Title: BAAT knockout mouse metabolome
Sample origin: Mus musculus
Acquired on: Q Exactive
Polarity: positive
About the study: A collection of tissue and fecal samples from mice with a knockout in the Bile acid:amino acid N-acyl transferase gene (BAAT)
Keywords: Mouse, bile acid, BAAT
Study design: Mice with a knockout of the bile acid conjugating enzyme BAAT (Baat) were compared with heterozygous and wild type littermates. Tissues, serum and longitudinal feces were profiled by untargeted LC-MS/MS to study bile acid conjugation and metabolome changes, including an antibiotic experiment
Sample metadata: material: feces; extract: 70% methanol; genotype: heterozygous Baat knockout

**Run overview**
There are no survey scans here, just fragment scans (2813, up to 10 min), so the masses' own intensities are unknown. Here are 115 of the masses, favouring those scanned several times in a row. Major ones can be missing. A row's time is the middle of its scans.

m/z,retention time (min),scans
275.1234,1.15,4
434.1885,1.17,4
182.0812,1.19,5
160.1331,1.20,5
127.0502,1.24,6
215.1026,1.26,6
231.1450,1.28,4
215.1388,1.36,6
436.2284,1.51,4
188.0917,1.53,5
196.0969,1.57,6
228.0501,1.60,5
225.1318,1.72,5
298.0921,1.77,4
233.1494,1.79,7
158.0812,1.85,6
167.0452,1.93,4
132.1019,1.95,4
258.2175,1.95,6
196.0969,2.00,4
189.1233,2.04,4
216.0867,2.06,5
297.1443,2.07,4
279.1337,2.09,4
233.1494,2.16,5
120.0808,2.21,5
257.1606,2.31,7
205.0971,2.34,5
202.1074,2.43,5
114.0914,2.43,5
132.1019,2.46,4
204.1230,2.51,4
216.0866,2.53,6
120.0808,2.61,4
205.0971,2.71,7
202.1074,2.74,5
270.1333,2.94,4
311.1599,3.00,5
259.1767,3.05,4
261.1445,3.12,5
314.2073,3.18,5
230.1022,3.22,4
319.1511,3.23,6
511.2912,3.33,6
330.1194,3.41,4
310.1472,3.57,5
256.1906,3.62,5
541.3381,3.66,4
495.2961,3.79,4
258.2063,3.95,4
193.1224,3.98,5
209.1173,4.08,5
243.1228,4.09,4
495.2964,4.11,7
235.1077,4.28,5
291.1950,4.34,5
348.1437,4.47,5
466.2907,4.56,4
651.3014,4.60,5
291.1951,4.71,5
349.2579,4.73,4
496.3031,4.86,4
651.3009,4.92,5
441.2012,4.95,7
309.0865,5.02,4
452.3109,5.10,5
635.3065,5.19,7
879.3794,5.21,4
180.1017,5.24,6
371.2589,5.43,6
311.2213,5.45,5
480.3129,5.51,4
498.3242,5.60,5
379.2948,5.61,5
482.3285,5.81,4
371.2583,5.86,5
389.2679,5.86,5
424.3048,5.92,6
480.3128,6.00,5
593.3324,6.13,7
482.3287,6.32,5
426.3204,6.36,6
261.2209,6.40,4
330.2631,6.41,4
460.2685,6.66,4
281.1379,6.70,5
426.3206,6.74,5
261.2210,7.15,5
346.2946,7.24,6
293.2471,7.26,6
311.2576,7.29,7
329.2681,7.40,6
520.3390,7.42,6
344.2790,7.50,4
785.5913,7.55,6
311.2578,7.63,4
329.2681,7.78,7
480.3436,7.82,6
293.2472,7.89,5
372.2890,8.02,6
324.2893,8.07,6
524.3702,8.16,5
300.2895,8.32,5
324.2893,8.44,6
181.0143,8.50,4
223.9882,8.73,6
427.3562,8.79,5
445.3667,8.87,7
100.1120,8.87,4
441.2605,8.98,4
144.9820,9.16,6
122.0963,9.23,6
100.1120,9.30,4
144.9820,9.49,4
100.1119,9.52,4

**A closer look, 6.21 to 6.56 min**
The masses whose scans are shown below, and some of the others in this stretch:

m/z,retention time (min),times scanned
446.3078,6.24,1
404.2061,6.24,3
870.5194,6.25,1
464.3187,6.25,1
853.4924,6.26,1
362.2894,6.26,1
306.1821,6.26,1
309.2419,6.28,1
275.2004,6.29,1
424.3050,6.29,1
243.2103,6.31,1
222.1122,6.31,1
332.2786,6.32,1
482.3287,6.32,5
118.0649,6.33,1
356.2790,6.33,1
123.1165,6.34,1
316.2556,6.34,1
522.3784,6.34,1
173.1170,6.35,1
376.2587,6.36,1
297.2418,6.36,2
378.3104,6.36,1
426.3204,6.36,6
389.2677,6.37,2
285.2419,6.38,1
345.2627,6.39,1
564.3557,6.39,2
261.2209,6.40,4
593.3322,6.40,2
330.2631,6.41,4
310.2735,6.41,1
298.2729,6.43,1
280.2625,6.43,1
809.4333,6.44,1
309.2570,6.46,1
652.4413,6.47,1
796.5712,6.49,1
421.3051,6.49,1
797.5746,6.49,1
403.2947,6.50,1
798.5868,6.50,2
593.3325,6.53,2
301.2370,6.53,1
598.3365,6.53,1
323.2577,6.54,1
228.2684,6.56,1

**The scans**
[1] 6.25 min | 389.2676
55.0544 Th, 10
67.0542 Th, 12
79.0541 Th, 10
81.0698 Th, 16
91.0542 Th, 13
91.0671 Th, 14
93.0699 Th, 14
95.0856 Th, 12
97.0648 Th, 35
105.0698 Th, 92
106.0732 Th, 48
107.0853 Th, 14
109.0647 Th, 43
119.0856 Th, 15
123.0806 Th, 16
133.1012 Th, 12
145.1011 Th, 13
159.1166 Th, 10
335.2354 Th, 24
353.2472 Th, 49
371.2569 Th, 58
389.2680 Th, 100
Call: Ion formula C24H37O4+; adduct and structure open. Estimated probability 1.00. Likely class: Steroids and steroid derivatives. Possibly formed in the source.
Fragment ions: 389.2680: C24H37O4+ (precursor); 371.2569: C24H35O3+; 353.2472: C24H33O2+; 335.2354: C24H31O+; 159.1166: C12H15+; 145.1011: C11H13+; 133.1012: C10H13+; 123.0806: C8H11O+; 119.0856: C9H11+; 109.0647: C7H9O+; 107.0853: C8H11+; 105.0698: C8H9+; 97.0648: C6H9O+; 95.0856: C7H11+; 93.0699: C7H9+; 91.0542: C7H7+; 81.0698: C6H9+; 79.0541: C6H7+; 67.0542: C5H7+; 55.0544: C4H7+

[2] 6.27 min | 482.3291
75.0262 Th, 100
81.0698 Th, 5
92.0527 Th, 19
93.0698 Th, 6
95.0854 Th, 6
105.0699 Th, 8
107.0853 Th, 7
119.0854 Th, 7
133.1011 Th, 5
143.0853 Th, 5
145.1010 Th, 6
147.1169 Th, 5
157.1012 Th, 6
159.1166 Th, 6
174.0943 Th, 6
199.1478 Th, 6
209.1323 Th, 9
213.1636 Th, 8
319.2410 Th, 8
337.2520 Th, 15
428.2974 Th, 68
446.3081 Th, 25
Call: C27H48NO4S+; most likely C27H47NO4S as [M+H]+. No structure assigned. Estimated probability 0.99. Likely class: Steroids and steroid derivatives.
Fragment ions: 446.3081: C27H44NO2S+; 428.2974: C27H42NOS+; 337.2520: C24H33O+; 319.2410: C24H31+; 213.1636: C16H21+; 209.1323: C16H17+; 199.1478: C15H19+; 174.0943: C8H16NOS+; 159.1166: C12H15+; 157.1012: C12H13+; 147.1169: C11H15+; 145.1010: C11H13+; 143.0853: C11H11+; 133.1011: C10H13+; 119.0854: C9H11+; 107.0853: C8H11+; 105.0699: C8H9+; 95.0854: C7H11+; 93.0698: C7H9+; 92.0527: C3H10NS+; 81.0698: C6H9+; 75.0262: C3H7S+
Possible structures for C27H47NO4S [M+H]+ (probability): CSCCNC(=O)CCC(C)C1CCC2C3C(O)CC4CC(O)CCC4(C)C3CC(O)C12C: 45%; CSCCNC(=O)CCC(C)C1CCC2C3C(O)C(O)C4CC(O)CCC4(C)C3CCC12C: 14%; CSCCNC(=O)CCC(C)C1C(O)CC2C3C(O)CC4CC(O)CCC4(C)C3CCC21C (in silico): 3%; other: 38%

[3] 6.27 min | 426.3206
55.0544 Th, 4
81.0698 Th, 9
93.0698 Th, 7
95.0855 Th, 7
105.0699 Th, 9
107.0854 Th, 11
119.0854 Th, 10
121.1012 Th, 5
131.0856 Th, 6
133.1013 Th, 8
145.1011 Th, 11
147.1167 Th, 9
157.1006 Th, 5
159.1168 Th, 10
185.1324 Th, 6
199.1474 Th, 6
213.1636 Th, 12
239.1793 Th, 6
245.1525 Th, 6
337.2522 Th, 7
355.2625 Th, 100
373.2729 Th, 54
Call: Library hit: cholic acid; C24H40O5; [M+NH4]+; CC(CCC(=O)O)C1CCC2C3C(O)CC4CC(O)CCC4(C)C3CC(O)C12C. Belongs to Steroids and steroid derivatives.
Fragment ions: 373.2729: C24H37O3+; 355.2625: C24H35O2+; 337.2522: C24H33O+; 213.1636: C16H21+; 199.1474: C15H19+; 185.1324: C14H17+; 159.1168: C12H15+; 157.1006: C12H13+; 147.1167: C11H15+; 145.1011: C11H13+; 133.1013: C10H13+; 131.0856: C10H11+; 121.1012: C9H13+; 119.0854: C9H11+; 107.0854: C8H11+; 105.0699: C8H9+; 95.0855: C7H11+; 93.0698: C7H9+; 81.0698: C6H9+; 55.0544: C4H7+

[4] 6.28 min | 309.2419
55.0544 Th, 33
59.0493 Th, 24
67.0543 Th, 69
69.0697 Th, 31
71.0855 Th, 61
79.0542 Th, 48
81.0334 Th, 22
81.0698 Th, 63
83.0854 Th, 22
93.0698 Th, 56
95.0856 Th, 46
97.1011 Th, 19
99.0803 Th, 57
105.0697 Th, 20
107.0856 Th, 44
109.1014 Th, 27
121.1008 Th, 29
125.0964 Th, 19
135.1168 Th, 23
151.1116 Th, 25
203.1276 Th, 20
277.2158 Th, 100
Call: Ion formula C19H33O3+; adduct and structure open. Estimated probability 1.00. Likely class: Fatty Acyls.
Fragment ions: 277.2158: C18H29O2+; 151.1116: C10H15O+; 135.1168: C10H15+; 125.0964: C8H13O+; 121.1008: C9H13+; 109.1014: C8H13+; 107.0856: C8H11+; 105.0697: C8H9+; 99.0803: C6H11O+; 97.1011: C7H13+; 95.0856: C7H11+; 93.0698: C7H9+; 83.0854: C6H11+; 81.0698: C6H9+; 81.0334: C5H5O+; 79.0542: C6H7+; 71.0855: C5H11+; 69.0697: C5H9+; 67.0543: C5H7+; 59.0493: C3H7O+; 55.0544: C4H7+

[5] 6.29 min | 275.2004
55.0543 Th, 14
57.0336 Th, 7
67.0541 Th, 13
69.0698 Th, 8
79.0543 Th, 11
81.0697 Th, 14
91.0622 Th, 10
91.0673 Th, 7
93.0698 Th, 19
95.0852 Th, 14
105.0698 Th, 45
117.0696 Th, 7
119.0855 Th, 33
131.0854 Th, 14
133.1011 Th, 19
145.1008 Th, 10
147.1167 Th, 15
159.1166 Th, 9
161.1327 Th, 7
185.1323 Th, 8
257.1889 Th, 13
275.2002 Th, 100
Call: Ion formula C18H27O2+; adduct and structure open. Estimated probability 1.00. Likely class: Fatty Acyls.
Fragment ions: 275.2002: C18H27O2+ (precursor); 257.1889: C18H25O+; 185.1323: C14H17+; 161.1327: C12H17+; 159.1166: C12H15+; 147.1167: C11H15+; 145.1008: C11H13+; 133.1011: C10H13+; 131.0854: C10H11+; 119.0855: C9H11+; 117.0696: C9H9+; 105.0698: C8H9+; 95.0852: C7H11+; 93.0698: C7H9+; 81.0697: C6H9+; 79.0543: C6H7+; 69.0698: C5H9+; 67.0541: C5H7+; 57.0336: C3H5O+; 55.0543: C4H7+

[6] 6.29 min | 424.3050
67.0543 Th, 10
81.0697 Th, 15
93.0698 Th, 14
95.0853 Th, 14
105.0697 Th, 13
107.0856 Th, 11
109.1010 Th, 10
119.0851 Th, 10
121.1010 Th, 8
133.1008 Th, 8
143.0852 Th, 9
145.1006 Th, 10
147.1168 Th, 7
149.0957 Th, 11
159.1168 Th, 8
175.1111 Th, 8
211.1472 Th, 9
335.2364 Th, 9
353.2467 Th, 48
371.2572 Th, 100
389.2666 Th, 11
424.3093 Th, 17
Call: Level 3: C24H38O5 | [M+NH4]+ | 3-Dehydrocholic acid or isomer | C1C(O)C2C(CC(O)C3(C)C(C(C)CCC(=O)O)CCC23)C2(C)CCC(=O)CC12. Class: Lipids and lipid-like molecules > Steroids and steroid derivatives.
Fragment ions: 424.3093: C24H42NO5+ (precursor); 371.2572: C24H35O3+; 353.2467: C24H33O2+; 335.2364: C24H31O+; 211.1472: C16H19+; 159.1168: C12H15+; 147.1168: C11H15+; 145.1006: C11H13+; 143.0852: C11H11+; 133.1008: C10H13+; 121.1010: C9H13+; 119.0851: C9H11+; 107.0856: C8H11+; 105.0697: C8H9+; 95.0853: C7H11+; 93.0698: C7H9+; 81.0697: C6H9+; 67.0543: C5H7+

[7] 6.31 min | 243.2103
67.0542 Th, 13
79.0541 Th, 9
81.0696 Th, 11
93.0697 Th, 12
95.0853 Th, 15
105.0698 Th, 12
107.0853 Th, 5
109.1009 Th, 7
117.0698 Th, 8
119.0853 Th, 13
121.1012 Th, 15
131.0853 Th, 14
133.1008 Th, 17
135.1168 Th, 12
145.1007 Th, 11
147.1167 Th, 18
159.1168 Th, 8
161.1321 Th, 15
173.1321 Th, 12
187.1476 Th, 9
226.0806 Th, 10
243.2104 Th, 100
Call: Ion formula C18H27+; adduct and structure open. Estimated probability 1.00.
Fragment ions: 243.2104: C18H27+ (precursor); 187.1476: C14H19+; 173.1321: C13H17+; 161.1321: C12H17+; 159.1168: C12H15+; 147.1167: C11H15+; 145.1007: C11H13+; 135.1168: C10H15+; 133.1008: C10H13+; 131.0853: C10H11+; 121.1012: C9H13+; 119.0853: C9H11+; 117.0698: C9H9+; 109.1009: C8H13+; 107.0853: C8H11+; 105.0698: C8H9+; 95.0853: C7H11+; 93.0697: C7H9+; 81.0696: C6H9+; 79.0541: C6H7+; 67.0542: C5H7+

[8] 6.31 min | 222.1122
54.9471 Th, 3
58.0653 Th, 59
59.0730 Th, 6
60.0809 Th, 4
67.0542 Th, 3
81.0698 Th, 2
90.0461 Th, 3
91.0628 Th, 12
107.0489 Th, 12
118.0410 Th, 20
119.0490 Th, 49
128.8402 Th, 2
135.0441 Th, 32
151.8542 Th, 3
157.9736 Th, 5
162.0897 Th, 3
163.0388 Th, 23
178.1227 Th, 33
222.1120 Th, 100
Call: Ion formula C12H16NO3+; adduct and structure open. Estimated probability 1.00.
Fragment ions: 222.1120: C12H16NO3+ (precursor); 178.1227: C11H16NO+; 163.0388: C9H7O3+; 135.0441: C8H7O2+; 119.0490: C8H7O+; 118.0410: C8H6O+•; 107.0489: C7H7O+; 67.0542: C5H7+; 60.0809: C3H10N+; 58.0653: C3H8N+

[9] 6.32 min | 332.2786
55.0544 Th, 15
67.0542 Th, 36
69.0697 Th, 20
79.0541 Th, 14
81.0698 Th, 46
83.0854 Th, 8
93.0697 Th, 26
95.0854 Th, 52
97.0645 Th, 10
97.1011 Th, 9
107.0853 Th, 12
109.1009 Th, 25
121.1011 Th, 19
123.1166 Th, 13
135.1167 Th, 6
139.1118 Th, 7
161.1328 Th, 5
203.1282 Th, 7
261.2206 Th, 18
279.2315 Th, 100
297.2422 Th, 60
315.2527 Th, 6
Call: C18H38NO4+; most likely C18H34O4 as [M+NH4]+. No structure assigned. Estimated probability 0.98. Likely class: Fatty Acyls.
Fragment ions: 315.2527: C18H35O4+; 297.2422: C18H33O3+; 279.2315: C18H31O2+; 261.2206: C18H29O+; 203.1282: C10H19O4+; 161.1328: C12H17+; 139.1118: C9H15O+; 135.1167: C10H15+; 123.1166: C9H15+; 121.1011: C9H13+; 109.1009: C8H13+; 107.0853: C8H11+; 97.1011: C7H13+; 97.0645: C6H9O+; 95.0854: C7H11+; 93.0697: C7H9+; 83.0854: C6H11+; 81.0698: C6H9+; 79.0541: C6H7+; 69.0697: C5H9+; 67.0542: C5H7+; 55.0544: C4H7+

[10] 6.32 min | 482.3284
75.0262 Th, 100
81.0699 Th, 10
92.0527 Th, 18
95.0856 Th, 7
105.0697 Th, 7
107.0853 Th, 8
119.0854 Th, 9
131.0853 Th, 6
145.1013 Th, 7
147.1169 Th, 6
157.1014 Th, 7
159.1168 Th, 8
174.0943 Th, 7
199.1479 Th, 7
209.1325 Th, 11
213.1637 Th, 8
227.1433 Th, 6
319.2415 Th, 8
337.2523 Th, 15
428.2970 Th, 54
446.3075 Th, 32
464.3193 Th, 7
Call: C27H48NO4S+; most likely C27H47NO4S as [M+H]+. No structure assigned. Estimated probability 0.99. Likely class: Steroids and steroid derivatives.
Fragment ions: 464.3193: C27H46NO3S+; 446.3075: C27H44NO2S+; 428.2970: C27H42NOS+; 337.2523: C24H33O+; 319.2415: C24H31+; 227.1433: C16H19O+; 213.1637: C16H21+; 209.1325: C16H17+; 199.1479: C15H19+; 174.0943: C8H16NOS+; 159.1168: C12H15+; 157.1014: C12H13+; 147.1169: C11H15+; 145.1013: C11H13+; 131.0853: C10H11+; 119.0854: C9H11+; 107.0853: C8H11+; 105.0697: C8H9+; 95.0856: C7H11+; 92.0527: C3H10NS+; 81.0699: C6H9+; 75.0262: C3H7S+
Possible structures for C27H47NO4S [M+H]+ (probability): CSCCNC(=O)CCC(C)C1CCC2C3C(O)CC4CC(O)CCC4(C)C3CC(O)C12C: 45%; CSCCNC(=O)CCC(C)C1CCC2C3C(O)C(O)C4CC(O)CCC4(C)C3CCC12C: 14%; CSCCNC(=O)CCC(C)C1C(O)CC2C3C(O)CC4CC(O)CCC4(C)C3CCC21C (in silico): 3%; other: 38%

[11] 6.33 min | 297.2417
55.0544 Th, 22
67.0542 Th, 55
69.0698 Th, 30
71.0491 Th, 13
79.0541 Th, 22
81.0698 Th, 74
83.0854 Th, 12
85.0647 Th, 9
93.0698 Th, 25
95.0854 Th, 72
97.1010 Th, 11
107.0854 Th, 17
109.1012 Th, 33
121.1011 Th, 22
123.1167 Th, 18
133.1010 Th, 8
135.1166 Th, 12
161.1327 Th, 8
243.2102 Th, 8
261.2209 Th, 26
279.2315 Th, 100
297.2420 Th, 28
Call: Ion formula C18H33O3+; adduct and structure open. Estimated probability 1.00.
Fragment ions: 297.2420: C18H33O3+ (precursor); 279.2315: C18H31O2+; 261.2209: C18H29O+; 243.2102: C18H27+; 161.1327: C12H17+; 135.1166: C10H15+; 133.1010: C10H13+; 123.1167: C9H15+; 121.1011: C9H13+; 109.1012: C8H13+; 107.0854: C8H11+; 97.1010: C7H13+; 95.0854: C7H11+; 93.0698: C7H9+; 85.0647: C5H9O+; 83.0854: C6H11+; 81.0698: C6H9+; 79.0541: C6H7+; 71.0491: C4H7O+; 69.0698: C5H9+; 67.0542: C5H7+; 55.0544: C4H7+

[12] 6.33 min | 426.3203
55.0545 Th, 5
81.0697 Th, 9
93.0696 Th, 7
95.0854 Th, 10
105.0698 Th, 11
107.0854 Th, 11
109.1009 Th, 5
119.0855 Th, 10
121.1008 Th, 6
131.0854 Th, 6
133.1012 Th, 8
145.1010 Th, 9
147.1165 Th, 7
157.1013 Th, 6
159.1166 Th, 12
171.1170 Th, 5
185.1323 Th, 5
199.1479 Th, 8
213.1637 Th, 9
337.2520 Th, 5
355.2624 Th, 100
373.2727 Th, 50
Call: [M+NH4]+ of cholic acid (C24H40O5); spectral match. CC(CCC(=O)O)C1CCC2C3C(O)CC4CC(O)CCC4(C)C3CC(O)C12C. (Lipids and lipid-like molecules > Steroids and steroid derivatives).
Fragment ions: 373.2727: C24H37O3+; 355.2624: C24H35O2+; 337.2520: C24H33O+; 213.1637: C16H21+; 199.1479: C15H19+; 185.1323: C14H17+; 171.1170: C13H15+; 159.1166: C12H15+; 157.1013: C12H13+; 147.1165: C11H15+; 145.1010: C11H13+; 133.1012: C10H13+; 131.0854: C10H11+; 121.1008: C9H13+; 119.0855: C9H11+; 109.1009: C8H13+; 107.0854: C8H11+; 105.0698: C8H9+; 95.0854: C7H11+; 93.0696: C7H9+; 81.0697: C6H9+; 55.0545: C4H7+

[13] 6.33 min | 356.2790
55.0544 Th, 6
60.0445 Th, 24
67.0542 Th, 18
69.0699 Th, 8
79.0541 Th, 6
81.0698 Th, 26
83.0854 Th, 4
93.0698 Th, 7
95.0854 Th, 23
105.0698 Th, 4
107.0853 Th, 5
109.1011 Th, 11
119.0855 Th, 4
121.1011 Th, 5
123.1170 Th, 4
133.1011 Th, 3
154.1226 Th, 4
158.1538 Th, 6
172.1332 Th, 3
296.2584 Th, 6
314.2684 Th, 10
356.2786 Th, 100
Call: Ion formula C20H38NO4+; adduct and structure open. Estimated probability 1.00.
Fragment ions: 356.2786: C20H38NO4+ (precursor); 314.2684: C18H36NO3+; 296.2584: C18H34NO2+; 172.1332: C9H18NO2+; 158.1538: C9H20NO+; 154.1226: C9H16NO+; 133.1011: C10H13+; 123.1170: C9H15+; 121.1011: C9H13+; 119.0855: C9H11+; 109.1011: C8H13+; 107.0853: C8H11+; 105.0698: C8H9+; 95.0854: C7H11+; 93.0698: C7H9+; 83.0854: C6H11+; 81.0698: C6H9+; 79.0541: C6H7+; 69.0699: C5H9+; 67.0542: C5H7+; 60.0445: C2H6NO+; 55.0544: C4H7+

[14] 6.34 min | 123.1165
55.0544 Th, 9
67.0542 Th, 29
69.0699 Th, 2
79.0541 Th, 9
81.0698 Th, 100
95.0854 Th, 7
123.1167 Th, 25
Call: Ion formula C9H15+; adduct and structure open. Estimated probability 1.00.
Fragment ions: 123.1167: C9H15+ (precursor); 95.0854: C7H11+; 81.0698: C6H9+; 79.0541: C6H7+; 67.0542: C5H7+; 55.0544: C4H7+

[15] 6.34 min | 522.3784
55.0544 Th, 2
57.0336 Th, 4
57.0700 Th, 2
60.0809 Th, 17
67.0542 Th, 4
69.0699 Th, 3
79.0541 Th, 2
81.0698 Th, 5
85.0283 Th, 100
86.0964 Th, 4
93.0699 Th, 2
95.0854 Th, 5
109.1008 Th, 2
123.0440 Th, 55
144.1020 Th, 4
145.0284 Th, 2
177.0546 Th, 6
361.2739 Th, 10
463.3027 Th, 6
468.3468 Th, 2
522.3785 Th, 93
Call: C30H52NO6+; most likely C30H51NO6 as [M+H]+. No structure assigned. Estimated probability 0.96. Likely class: Fatty Acyls.
Fragment ions: 522.3785: C30H52NO6+ (precursor); 361.2739: C23H37O3+; 177.0546: C10H9O3+; 123.0440: C7H7O2+; 95.0854: C7H11+; 85.0283: C4H5O2+; 81.0698: C6H9+; 67.0542: C5H7+; 60.0809: C3H10N+
Possible structures for C30H51NO6 [M+H]+ (probability): C[N+](C)(C)CC(CC(=O)[O-])OC(=O)CCCCCCCCCCCCCCCCc1cc(O)cc(O)c1 (in silico): 18%; CC(CCCCCCCCCCCCCCc1cc(O)cc(O)c1)C(=O)OC(CC(=O)[O-])C[N+](C)(C)C (in silico): 3%; other: 79%

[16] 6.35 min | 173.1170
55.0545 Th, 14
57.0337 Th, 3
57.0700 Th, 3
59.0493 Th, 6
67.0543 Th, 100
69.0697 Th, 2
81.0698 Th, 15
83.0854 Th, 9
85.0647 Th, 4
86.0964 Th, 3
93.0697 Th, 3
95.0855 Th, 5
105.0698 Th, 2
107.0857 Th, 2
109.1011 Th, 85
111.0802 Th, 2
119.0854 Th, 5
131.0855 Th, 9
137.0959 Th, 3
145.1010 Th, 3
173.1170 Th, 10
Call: C9H17O3+; most likely C9H16O3 as [M+H]+. No structure assigned. Estimated probability 0.97.
Fragment ions: 173.1170: C9H17O3+ (precursor); 119.0854: C9H11+; 109.1011: C8H13+; 95.0855: C7H11+; 85.0647: C5H9O+; 83.0854: C6H11+; 81.0698: C6H9+; 67.0543: C5H7+; 59.0493: C3H7O+; 55.0545: C4H7+
Possible structures for C9H16O3 [M+H]+ (probability): FA 9:1+1O, O=CCCCCCCCC(=O)O: 14%; other: 86%

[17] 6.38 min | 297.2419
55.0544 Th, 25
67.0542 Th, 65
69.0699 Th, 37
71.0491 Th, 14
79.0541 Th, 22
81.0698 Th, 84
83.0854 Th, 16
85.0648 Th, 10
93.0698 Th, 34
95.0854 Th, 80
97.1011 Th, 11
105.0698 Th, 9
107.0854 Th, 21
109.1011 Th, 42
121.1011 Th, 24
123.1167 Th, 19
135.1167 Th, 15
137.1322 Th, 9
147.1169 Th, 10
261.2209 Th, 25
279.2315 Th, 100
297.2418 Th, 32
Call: Ion formula C18H33O3+; adduct and structure open. Estimated probability 1.00.
Fragment ions: 297.2418: C18H33O3+ (precursor); 279.2315: C18H31O2+; 261.2209: C18H29O+; 147.1169: C11H15+; 137.1322: C10H17+; 135.1167: C10H15+; 123.1167: C9H15+; 121.1011: C9H13+; 109.1011: C8H13+; 107.0854: C8H11+; 105.0698: C8H9+; 97.1011: C7H13+; 95.0854: C7H11+; 93.0698: C7H9+; 85.0648: C5H9O+; 83.0854: C6H11+; 81.0698: C6H9+; 79.0541: C6H7+; 71.0491: C4H7O+; 69.0699: C5H9+; 67.0542: C5H7+; 55.0544: C4H7+

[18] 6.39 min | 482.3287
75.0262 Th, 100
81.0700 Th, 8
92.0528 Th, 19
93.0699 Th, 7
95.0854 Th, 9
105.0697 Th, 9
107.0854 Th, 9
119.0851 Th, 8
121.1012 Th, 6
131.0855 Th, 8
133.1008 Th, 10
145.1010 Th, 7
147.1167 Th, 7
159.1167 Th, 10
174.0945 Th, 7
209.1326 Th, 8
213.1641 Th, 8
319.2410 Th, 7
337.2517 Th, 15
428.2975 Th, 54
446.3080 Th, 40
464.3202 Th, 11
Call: C27H48NO4S+; most likely C27H47NO4S as [M+H]+. No structure assigned. Estimated probability 0.98. Likely class: Steroids and steroid derivatives.
Fragment ions: 464.3202: C27H46NO3S+; 446.3080: C27H44NO2S+; 428.2975: C27H42NOS+; 337.2517: C24H33O+; 319.2410: C24H31+; 213.1641: C16H21+; 209.1326: C16H17+; 174.0945: C8H16NOS+; 159.1167: C12H15+; 147.1167: C11H15+; 145.1010: C11H13+; 133.1008: C10H13+; 131.0855: C10H11+; 121.1012: C9H13+; 119.0851: C9H11+; 107.0854: C8H11+; 105.0697: C8H9+; 95.0854: C7H11+; 93.0699: C7H9+; 92.0528: C3H10NS+; 81.0700: C6H9+; 75.0262: C3H7S+
Possible structures for C27H47NO4S [M+H]+ (probability): CSCCNC(=O)CCC(C)C1CCC2C3C(O)CC4CC(O)CCC4(C)C3CC(O)C12C: 45%; CSCCNC(=O)CCC(C)C1CCC2C3C(O)C(O)C4CC(O)CCC4(C)C3CCC12C: 14%; CSCCNC(=O)CCC(C)C1C(O)CC2C3C(O)CC4CC(O)CCC4(C)C3CCC21C (in silico): 3%; other: 38%

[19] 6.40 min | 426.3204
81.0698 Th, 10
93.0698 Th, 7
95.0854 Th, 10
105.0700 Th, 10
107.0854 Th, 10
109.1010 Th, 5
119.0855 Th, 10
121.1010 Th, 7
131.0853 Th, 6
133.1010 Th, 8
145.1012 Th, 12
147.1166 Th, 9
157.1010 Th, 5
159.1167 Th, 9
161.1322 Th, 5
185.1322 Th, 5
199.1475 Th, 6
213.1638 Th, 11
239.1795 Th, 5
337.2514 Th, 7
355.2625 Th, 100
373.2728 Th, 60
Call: cholic acid, C24H40O5, [M+NH4]+, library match (level 2). SMILES CC(CCC(=O)O)C1CCC2C3C(O)CC4CC(O)CCC4(C)C3CC(O)C12C. Compound class: Lipids and lipid-like molecules / Steroids and steroid derivatives.
Fragment ions: 373.2728: C24H37O3+; 355.2625: C24H35O2+; 337.2514: C24H33O+; 213.1638: C16H21+; 199.1475: C15H19+; 185.1322: C14H17+; 161.1322: C12H17+; 159.1167: C12H15+; 157.1010: C12H13+; 147.1166: C11H15+; 145.1012: C11H13+; 133.1010: C10H13+; 131.0853: C10H11+; 121.1010: C9H13+; 119.0855: C9H11+; 109.1010: C8H13+; 107.0854: C8H11+; 105.0700: C8H9+; 95.0854: C7H11+; 93.0698: C7H9+; 81.0698: C6H9+

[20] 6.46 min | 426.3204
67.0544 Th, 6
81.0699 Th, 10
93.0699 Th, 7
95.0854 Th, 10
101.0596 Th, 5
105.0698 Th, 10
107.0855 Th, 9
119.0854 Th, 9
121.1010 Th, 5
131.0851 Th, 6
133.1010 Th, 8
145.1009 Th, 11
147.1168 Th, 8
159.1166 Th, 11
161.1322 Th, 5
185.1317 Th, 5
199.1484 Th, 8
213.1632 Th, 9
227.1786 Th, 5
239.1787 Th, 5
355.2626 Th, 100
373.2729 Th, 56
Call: Level 2: cholic acid | C24H40O5 | [M+NH4]+ | CC(CCC(=O)O)C1CCC2C3C(O)CC4CC(O)CCC4(C)C3CC(O)C12C. Compound class: Steroids and steroid derivatives.
Fragment ions: 373.2729: C24H37O3+; 355.2626: C24H35O2+; 227.1786: C17H23+; 213.1632: C16H21+; 199.1484: C15H19+; 185.1317: C14H17+; 161.1322: C12H17+; 159.1166: C12H15+; 147.1168: C11H15+; 145.1009: C11H13+; 133.1010: C10H13+; 131.0851: C10H11+; 121.1010: C9H13+; 119.0854: C9H11+; 107.0855: C8H11+; 105.0698: C8H9+; 101.0596: C5H9O2+ (*C(C)CCC(=O)O); 95.0854: C7H11+; 93.0699: C7H9+; 81.0699: C6H9+; 67.0544: C5H7+

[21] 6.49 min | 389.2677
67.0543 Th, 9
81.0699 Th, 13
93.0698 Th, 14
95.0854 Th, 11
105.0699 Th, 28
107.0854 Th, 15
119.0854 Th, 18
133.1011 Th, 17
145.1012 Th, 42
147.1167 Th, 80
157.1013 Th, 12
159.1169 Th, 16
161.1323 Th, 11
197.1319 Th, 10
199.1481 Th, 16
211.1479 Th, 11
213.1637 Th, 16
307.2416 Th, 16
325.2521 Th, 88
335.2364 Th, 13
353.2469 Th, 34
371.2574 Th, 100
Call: Elutes with scan 6, and together they fit one molecule, C24H38O5, as [M+NH4]+ there and [M+H-H2O]+ here. The ion is then C24H37O4+.
Fragment ions: 371.2574: C24H35O3+; 353.2469: C24H33O2+; 335.2364: C24H31O+; 325.2521: C23H33O+; 307.2416: C23H31+; 213.1637: C16H21+; 211.1479: C16H19+; 199.1481: C15H19+; 197.1319: C15H17+; 161.1323: C12H17+; 159.1169: C12H15+; 157.1013: C12H13+; 147.1167: C11H15+; 145.1012: C11H13+; 133.1011: C10H13+; 119.0854: C9H11+; 107.0854: C8H11+; 105.0699: C8H9+; 95.0854: C7H11+; 93.0698: C7H9+; 81.0699: C6H9+; 67.0543: C5H7+

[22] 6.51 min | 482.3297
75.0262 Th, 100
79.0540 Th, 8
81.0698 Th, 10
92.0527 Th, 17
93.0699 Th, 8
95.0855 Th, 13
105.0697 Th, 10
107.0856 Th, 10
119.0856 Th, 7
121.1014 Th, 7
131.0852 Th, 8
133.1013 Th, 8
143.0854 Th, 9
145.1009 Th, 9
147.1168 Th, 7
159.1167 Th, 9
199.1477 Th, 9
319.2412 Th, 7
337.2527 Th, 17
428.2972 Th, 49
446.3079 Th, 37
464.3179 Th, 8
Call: C27H48NO4S+; most likely C27H47NO4S as [M+H]+. No structure assigned. Estimated probability 0.96. Likely class: Steroids and steroid derivatives.
Fragment ions: 464.3179: C27H46NO3S+; 446.3079: C27H44NO2S+; 428.2972: C27H42NOS+; 337.2527: C24H33O+; 319.2412: C24H31+; 199.1477: C15H19+; 159.1167: C12H15+; 147.1168: C11H15+; 145.1009: C11H13+; 143.0854: C11H11+; 133.1013: C10H13+; 131.0852: C10H11+; 121.1014: C9H13+; 119.0856: C9H11+; 107.0856: C8H11+; 105.0697: C8H9+; 95.0855: C7H11+; 93.0699: C7H9+; 92.0527: C3H10NS+; 81.0698: C6H9+; 79.0540: C6H7+; 75.0262: C3H7S+
Possible structures for C27H47NO4S [M+H]+ (probability): CSCCNC(=O)CCC(C)C1CCC2C3C(O)CC4CC(O)CCC4(C)C3CC(O)C12C: 45%; CSCCNC(=O)CCC(C)C1CCC2C3C(O)C(O)C4CC(O)CCC4(C)C3CCC12C: 14%; CSCCNC(=O)CCC(C)C1C(O)CC2C3C(O)CC4CC(O)CCC4(C)C3CCC21C (in silico): 3%; other: 38%

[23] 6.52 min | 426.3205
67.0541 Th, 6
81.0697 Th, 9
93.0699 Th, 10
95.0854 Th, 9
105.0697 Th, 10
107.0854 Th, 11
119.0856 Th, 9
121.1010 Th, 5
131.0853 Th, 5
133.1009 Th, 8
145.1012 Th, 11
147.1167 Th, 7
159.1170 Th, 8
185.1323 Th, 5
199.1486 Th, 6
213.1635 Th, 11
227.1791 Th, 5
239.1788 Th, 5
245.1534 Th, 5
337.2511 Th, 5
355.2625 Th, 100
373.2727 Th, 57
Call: [M+NH4]+, C24H40O5, CC(CCC(=O)O)C1CCC2C3C(O)CC4CC(O)CCC4(C)C3CC(O)C12C, cholic acid [level 2]. Class: Lipids and lipid-like molecules > Steroids and steroid derivatives.
Fragment ions: 373.2727: C24H37O3+; 355.2625: C24H35O2+; 337.2511: C24H33O+; 227.1791: C17H23+; 213.1635: C16H21+; 199.1486: C15H19+; 185.1323: C14H17+; 159.1170: C12H15+; 147.1167: C11H15+; 145.1012: C11H13+; 133.1009: C10H13+; 131.0853: C10H11+; 121.1010: C9H13+; 119.0856: C9H11+; 107.0854: C8H11+; 105.0697: C8H9+; 95.0854: C7H11+; 93.0699: C7H9+; 81.0697: C6H9+; 67.0541: C5H7+

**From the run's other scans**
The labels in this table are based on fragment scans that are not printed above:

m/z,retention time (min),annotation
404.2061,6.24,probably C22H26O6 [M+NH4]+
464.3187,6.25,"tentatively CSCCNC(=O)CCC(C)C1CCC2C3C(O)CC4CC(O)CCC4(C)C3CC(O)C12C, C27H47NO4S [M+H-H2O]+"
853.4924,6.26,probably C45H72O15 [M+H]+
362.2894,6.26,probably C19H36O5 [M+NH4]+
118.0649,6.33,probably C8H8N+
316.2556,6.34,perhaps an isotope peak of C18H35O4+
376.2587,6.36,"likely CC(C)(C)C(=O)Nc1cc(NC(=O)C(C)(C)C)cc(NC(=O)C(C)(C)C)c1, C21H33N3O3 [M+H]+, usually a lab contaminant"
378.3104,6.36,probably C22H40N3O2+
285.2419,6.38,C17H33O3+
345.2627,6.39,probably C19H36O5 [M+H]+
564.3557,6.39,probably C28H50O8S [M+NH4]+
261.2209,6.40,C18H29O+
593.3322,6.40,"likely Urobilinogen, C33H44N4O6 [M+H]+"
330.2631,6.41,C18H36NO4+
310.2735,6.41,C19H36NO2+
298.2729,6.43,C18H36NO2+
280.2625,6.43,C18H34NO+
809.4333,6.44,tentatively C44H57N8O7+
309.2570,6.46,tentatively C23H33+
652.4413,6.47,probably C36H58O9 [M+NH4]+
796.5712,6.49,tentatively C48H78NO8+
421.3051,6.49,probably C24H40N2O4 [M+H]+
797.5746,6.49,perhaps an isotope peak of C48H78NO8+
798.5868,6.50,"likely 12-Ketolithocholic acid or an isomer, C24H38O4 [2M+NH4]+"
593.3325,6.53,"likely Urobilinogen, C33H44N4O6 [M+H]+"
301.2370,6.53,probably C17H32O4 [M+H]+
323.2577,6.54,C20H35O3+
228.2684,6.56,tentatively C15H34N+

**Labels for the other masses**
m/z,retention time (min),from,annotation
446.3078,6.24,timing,probably [M+H-2H2O]+ of the molecule that gives 464.3187 (C27H47NO4S)
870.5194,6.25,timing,probably [M+NH4]+ of the molecule that gives 853.4924 (C45H72O15)
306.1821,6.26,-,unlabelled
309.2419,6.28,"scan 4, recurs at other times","C19H33O3+ (perhaps background, or a peak's tail)"
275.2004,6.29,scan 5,C18H27O2+
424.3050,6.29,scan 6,"tentatively 3-Dehydrocholic acid or an isomer, C24H38O5 [M+NH4]+"
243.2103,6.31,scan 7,C18H27+
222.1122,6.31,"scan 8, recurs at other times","C12H16NO3+ (perhaps background, or a peak's tail)"
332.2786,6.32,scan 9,probably C18H34O4 [M+NH4]+
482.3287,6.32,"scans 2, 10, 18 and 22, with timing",probably [M+H]+ of the molecule that gives 464.3187 (C27H47NO4S)
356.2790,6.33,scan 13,C20H38NO4+
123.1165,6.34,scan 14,C9H15+
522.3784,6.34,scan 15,probably C30H51NO6 [M+H]+
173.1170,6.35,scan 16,probably C9H16O3 [M+H]+
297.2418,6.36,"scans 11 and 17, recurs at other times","C18H33O3+ (perhaps background, or a peak's tail)"
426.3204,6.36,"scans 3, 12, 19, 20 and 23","putatively cholic acid, C24H40O5 [M+NH4]+"
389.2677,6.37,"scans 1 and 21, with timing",probably [M+H-H2O]+ of the molecule that gives 424.3050 (tentatively 3-Dehydrocholic acid or an isomer)
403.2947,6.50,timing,probably [M+H-H2O]+ of the molecule that gives 421.3051 (C24H40N2O4)
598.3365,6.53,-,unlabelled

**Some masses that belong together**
- At 6.25 min, 3 masses probably come from one molecule, tentatively CSCCNC(=O)CCC(C)C1CCC2C3C(O)CC4CC(O)CCC4(C)C3CC(O)C12C (C27H47NO4S): 464.3187 [M+H-H2O]+, 482.3287 [M+H]+ and 446.3078 [M+H-2H2O]+.
- At 6.26 min, 2 masses probably come from one molecule, C45H72O15: 853.4924 [M+H]+ and 870.5194 [M+NH4]+.
- At 6.29 min, 2 masses probably come from one molecule, tentatively 3-Dehydrocholic acid or an isomer (C24H38O5): 424.3050 [M+NH4]+ and 389.2677 [M+H-H2O]+.
- At 6.49 min, 2 masses probably come from one molecule, C24H40N2O4: 421.3051 [M+H]+ and 403.2947 [M+H-H2O]+.